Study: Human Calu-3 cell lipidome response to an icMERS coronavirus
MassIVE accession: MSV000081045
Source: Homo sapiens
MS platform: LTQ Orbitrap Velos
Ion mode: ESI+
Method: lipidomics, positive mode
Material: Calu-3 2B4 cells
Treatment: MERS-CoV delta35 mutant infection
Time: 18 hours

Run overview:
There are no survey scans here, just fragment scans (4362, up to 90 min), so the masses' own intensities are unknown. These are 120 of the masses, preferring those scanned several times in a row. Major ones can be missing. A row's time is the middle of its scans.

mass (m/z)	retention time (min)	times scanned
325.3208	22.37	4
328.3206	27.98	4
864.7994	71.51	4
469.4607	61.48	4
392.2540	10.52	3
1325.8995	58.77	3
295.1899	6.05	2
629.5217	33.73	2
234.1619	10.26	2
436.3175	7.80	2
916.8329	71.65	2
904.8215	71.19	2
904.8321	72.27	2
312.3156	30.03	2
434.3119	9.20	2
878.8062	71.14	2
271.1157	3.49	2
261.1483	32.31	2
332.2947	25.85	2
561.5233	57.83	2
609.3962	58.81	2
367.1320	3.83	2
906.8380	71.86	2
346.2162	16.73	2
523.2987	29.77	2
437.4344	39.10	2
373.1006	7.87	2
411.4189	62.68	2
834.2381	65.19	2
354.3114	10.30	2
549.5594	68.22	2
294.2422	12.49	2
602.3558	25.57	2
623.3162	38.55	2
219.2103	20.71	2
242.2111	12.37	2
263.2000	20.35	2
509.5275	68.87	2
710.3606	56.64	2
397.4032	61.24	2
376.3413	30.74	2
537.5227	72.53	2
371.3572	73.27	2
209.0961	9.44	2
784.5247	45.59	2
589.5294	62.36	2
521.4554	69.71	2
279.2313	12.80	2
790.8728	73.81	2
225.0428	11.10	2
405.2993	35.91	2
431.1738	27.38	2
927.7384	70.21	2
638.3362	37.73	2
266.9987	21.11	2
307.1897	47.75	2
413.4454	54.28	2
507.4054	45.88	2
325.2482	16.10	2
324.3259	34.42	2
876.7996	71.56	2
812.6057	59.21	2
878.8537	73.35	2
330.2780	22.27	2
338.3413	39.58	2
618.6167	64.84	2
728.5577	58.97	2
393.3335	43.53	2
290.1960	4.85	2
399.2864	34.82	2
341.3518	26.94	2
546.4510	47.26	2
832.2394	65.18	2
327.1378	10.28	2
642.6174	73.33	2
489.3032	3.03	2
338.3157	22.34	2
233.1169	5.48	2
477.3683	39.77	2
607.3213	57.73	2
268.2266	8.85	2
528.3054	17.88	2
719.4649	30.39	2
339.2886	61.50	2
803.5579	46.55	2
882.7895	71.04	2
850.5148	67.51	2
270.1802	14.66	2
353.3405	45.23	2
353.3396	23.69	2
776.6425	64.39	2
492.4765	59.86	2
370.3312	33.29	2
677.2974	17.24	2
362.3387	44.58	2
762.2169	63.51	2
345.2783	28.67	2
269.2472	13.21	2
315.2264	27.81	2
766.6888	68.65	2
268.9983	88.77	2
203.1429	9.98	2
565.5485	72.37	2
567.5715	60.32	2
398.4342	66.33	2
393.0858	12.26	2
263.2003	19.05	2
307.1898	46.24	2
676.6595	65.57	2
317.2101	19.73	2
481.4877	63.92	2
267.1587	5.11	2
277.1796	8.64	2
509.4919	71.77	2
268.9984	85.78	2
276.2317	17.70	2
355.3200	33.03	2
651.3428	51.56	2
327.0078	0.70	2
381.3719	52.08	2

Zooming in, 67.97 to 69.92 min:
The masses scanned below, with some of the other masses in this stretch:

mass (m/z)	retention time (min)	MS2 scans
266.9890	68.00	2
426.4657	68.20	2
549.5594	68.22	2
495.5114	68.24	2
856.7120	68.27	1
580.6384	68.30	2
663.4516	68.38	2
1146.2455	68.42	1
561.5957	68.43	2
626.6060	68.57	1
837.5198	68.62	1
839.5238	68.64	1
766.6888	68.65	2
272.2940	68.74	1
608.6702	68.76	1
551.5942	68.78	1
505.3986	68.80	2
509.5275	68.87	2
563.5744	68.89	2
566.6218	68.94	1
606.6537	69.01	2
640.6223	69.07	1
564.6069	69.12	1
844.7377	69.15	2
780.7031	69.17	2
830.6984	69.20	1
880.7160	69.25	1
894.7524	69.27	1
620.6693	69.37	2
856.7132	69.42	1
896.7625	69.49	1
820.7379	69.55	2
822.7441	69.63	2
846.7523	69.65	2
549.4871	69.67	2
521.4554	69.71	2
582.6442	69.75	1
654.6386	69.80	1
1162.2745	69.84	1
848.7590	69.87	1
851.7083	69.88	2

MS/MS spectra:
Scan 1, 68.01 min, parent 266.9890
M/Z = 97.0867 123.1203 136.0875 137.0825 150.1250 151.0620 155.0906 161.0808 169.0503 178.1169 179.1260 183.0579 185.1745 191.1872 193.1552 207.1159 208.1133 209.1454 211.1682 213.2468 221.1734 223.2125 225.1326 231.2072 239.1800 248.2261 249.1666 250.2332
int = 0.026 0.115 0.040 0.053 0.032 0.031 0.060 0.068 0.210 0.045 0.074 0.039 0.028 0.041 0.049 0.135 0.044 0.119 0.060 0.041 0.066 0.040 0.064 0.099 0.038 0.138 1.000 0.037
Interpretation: Likely inorganic or metal-containing ion. A better scan would help confirm this.

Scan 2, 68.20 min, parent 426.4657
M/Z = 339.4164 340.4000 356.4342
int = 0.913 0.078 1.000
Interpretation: The ion is C28H60NO+. A better scan would help confirm this.

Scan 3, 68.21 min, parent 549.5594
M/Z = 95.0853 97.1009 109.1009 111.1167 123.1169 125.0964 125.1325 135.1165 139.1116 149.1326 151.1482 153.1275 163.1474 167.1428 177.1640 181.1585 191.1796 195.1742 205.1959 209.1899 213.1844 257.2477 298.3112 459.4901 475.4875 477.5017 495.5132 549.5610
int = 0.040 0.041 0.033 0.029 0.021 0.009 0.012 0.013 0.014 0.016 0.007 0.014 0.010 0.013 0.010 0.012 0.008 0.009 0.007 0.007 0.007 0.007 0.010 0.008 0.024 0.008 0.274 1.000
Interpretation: Ion formula probably C37H73O2+.
Peak formulas, by exact mass:
- 549.5610: C37H73O2+ (precursor)
- 495.5132: C33H67O2+
- 475.4875: C33H63O+
- 181.1585: C12H21O+
- 167.1428: C11H19O+
- 153.1275: C10H17O+
- 149.1326: C11H17+
- 139.1116: C9H15O+
- 135.1165: C10H15+
- 125.1325: C9H17+
- 123.1169: C9H15+
- 111.1167: C8H15+
- 109.1009: C8H13+
- 97.1009: C7H13+
- 95.0853: C7H11+

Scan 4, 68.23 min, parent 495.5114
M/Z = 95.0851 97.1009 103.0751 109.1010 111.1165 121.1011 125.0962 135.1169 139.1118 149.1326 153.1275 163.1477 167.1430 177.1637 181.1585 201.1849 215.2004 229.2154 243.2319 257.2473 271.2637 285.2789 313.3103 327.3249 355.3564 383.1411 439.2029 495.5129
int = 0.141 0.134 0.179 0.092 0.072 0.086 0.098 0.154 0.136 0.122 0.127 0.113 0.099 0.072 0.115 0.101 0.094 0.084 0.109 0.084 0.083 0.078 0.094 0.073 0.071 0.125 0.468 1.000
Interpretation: Ion formula probably C33H67O2+.
Peak formulas, by exact mass:
- 495.5129: C33H67O2+ (precursor)
- 355.3564: C23H47O2+
- 327.3249: C21H43O2+
- 313.3103: C20H41O2+
- 285.2789: C18H37O2+
- 271.2637: C17H35O2+
- 257.2473: C16H33O2+
- 243.2319: C15H31O2+
- 229.2154: C14H29O2+
- 215.2004: C13H27O2+
- 201.1849: C12H25O2+
- 181.1585: C12H21O+
- 177.1637: C13H21+
- 167.1430: C11H19O+
- 163.1477: C12H19+
- 153.1275: C10H17O+
- 149.1326: C11H17+
- 139.1118: C9H15O+
- 135.1169: C10H15+
- 125.0962: C8H13O+
- 121.1011: C9H13+
- 111.1165: C8H15+
- 109.1010: C8H13+
- 103.0751: C5H11O2+
- 97.1009: C7H13+
- 95.0851: C7H11+

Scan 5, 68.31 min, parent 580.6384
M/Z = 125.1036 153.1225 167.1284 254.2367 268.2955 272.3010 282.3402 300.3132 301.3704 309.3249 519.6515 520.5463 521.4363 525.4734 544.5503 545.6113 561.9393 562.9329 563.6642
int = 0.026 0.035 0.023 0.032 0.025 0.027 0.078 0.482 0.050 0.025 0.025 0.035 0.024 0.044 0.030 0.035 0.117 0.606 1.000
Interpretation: The ion is C39H82NO+. A better scan would help confirm this.

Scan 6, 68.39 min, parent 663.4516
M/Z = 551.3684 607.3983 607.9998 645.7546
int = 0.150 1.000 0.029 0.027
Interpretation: The ion is C42H64O4P+. A better scan would help confirm this. Much of the strong signal is not assigned to this ion.

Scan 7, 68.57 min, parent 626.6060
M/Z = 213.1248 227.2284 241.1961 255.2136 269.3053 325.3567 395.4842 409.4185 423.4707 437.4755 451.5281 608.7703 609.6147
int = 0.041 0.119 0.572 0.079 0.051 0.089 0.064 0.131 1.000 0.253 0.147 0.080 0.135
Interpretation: Ion formula probably C39H80NO4+. A better scan would help confirm this. Much of the strong signal is not assigned to this ion.

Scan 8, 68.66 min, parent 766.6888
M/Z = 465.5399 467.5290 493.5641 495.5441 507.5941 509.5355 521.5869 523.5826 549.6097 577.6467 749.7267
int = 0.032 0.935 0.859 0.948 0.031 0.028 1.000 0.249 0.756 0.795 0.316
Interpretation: The ion is C47H92NO6+. A better scan would help confirm this.

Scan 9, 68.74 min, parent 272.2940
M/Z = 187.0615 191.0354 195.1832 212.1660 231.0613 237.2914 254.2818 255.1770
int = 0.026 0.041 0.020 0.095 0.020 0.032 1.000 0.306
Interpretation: Ion formula probably C17H38NO+. A better scan would help confirm this.

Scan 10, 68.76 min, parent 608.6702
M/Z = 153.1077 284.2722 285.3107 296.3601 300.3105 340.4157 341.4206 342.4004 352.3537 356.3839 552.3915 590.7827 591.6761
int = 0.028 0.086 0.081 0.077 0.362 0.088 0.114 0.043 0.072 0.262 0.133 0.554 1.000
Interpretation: Ion formula probably C41H86NO+. A better scan would help confirm this.

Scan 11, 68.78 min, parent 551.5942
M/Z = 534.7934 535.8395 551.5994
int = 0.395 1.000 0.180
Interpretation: Ion formula probably C37H76NO+. What was isolated is the M+1 isotope of that ion.

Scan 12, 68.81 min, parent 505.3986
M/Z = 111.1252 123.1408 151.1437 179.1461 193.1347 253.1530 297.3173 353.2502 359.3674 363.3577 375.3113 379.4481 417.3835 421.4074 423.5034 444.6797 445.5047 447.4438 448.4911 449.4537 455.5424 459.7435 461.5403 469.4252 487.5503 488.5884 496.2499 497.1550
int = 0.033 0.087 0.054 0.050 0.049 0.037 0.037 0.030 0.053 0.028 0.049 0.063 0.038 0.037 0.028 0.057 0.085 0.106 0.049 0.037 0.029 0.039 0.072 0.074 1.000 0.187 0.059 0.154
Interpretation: Ion formula probably C30H53N2O4+. A better scan would help confirm this.

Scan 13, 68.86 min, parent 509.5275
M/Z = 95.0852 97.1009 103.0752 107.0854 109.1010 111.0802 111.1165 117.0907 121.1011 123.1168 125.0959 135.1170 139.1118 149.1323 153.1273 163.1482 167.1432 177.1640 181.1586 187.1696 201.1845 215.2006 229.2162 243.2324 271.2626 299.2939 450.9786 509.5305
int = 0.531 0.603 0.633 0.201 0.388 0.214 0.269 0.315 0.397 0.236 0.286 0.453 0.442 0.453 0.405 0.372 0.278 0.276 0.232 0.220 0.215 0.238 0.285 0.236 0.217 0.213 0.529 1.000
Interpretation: Tentatively Methyl Tritriacontanoate, CCCCCCCCCCCCCCCCCCCCCCCCCCCCCCCCC(=O)OC or a related isomer (C34H68O2, [M+H]+). Likely class: Fatty Acyls.
Peak formulas, by exact mass:
- 509.5305: C34H69O2+ (precursor)
- 299.2939: C19H39O2+
- 271.2626: C17H35O2+
- 243.2324: C15H31O2+
- 229.2162: C14H29O2+
- 215.2006: C13H27O2+
- 201.1845: C12H25O2+
- 187.1696: C11H23O2+
- 181.1586: C12H21O+
- 177.1640: C13H21+
- 167.1432: C11H19O+
- 163.1482: C12H19+
- 153.1273: C10H17O+
- 149.1323: C11H17+
- 139.1118: C9H15O+
- 135.1170: C10H15+
- 125.0959: C8H13O+
- 123.1168: C9H15+
- 121.1011: C9H13+
- 117.0907: C6H13O2+
- 111.1165: C8H15+
- 111.0802: C7H11O+
- 109.1010: C8H13+
- 107.0854: C8H11+
- 103.0752: C5H11O2+
- 97.1009: C7H13+
- 95.0852: C7H11+
Possible structures for C34H68O2 [M+H]+ (probability):
- Methyl Tritriacontanoate, CCCCCCCCCCCCCCCCCCCCCCCCCCCCCCCCC(=O)OC (0.14)
- decyl tetracosanoate, CCCCCCCCCCCCCCCCCCCCCCCC(=O)OCCCCCCCCCC (0.08)
- octyl hexacosanoate, CCCCCCCCCCCCCCCCCCCCCCCCCC(=O)OCCCCCCCC (0.06)
- not listed (0.72)

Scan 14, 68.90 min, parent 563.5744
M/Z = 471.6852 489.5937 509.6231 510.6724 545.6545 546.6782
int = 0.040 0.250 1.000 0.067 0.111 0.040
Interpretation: Likely inorganic or metal-containing ion.

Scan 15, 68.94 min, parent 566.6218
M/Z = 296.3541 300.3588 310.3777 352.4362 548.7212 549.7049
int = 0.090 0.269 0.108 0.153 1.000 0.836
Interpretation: Likely inorganic or metal-containing ion.

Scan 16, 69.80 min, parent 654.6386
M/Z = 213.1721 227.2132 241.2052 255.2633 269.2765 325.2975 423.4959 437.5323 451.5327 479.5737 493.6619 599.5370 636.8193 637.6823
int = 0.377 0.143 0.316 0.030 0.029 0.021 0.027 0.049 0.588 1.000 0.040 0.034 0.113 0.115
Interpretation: Ion formula probably C41H84NO4+.

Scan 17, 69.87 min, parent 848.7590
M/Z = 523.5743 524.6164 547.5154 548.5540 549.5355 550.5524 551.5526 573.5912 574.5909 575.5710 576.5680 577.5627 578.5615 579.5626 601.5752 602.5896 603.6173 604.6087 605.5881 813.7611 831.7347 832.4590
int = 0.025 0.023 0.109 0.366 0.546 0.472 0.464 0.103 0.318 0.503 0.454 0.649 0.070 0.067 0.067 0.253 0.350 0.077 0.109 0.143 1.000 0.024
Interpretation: Ion formula probably C53H100NO6+. What was isolated is the M+2 isotope of that ion.

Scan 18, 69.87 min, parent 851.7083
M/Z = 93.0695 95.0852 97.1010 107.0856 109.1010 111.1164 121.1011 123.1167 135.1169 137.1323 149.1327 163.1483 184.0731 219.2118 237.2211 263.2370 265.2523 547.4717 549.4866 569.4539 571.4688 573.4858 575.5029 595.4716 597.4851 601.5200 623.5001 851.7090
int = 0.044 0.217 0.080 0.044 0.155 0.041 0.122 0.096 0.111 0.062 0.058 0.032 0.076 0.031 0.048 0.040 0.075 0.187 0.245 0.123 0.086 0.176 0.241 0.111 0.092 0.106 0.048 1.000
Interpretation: Fragments with one fitting formula: 163.1483 C12H19+, 149.1327 C11H17+, 137.1323 C10H17+, 135.1169 C10H15+, 123.1167 C9H15+, 121.1011 C9H13+, 111.1164 C8H15+, 109.1010 C8H13+, 107.0856 C8H11+, 97.1010 C7H13+, 95.0852 C7H11+, 93.0695 C7H9+. No confident formula. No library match.

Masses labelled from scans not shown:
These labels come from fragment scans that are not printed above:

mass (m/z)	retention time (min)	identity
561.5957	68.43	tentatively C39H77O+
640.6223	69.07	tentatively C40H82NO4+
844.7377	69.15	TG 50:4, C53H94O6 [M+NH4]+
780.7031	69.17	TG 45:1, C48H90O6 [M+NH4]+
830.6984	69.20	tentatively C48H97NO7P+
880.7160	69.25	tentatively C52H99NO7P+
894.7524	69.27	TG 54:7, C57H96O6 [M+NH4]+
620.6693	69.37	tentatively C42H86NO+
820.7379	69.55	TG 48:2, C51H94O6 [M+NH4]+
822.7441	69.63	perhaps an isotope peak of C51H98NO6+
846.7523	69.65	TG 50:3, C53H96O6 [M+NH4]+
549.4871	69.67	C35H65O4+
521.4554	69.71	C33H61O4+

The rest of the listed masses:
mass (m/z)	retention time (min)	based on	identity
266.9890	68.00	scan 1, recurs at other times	probably an inorganic or metal-containing ion (perhaps background, or a peak's tail)
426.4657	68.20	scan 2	probably C28H60NO+
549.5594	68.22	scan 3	tentatively C37H73O2+
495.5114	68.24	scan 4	tentatively C33H67O2+
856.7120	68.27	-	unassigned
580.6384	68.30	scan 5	probably C39H82NO+
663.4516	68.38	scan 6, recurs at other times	probably C42H64O4P+ (the spectrum may be mixed) (perhaps background, or a peak's tail)
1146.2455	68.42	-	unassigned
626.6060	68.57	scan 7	tentatively C39H80NO4+ (the spectrum may be mixed)
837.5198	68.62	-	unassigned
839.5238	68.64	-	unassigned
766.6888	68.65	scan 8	probably C47H92NO6+
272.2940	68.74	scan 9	tentatively C17H38NO+
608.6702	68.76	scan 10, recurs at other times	tentatively C41H86NO+ (perhaps background, or a peak's tail)
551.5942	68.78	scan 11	perhaps an isotope peak of C37H76NO+
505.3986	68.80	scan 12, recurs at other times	tentatively C30H53N2O4+ (perhaps background, or a peak's tail)
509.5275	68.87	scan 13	tentatively Methyl Tritriacontanoate or an isomer, C34H68O2 [M+H]+
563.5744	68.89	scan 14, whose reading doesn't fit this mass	unassigned
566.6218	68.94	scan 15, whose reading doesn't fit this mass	unassigned
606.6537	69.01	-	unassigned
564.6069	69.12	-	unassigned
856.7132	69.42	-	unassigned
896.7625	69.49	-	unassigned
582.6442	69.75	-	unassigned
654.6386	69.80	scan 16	tentatively C41H84NO4+
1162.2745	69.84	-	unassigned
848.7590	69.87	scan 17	perhaps an isotope peak of C53H100NO6+
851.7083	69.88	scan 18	unassigned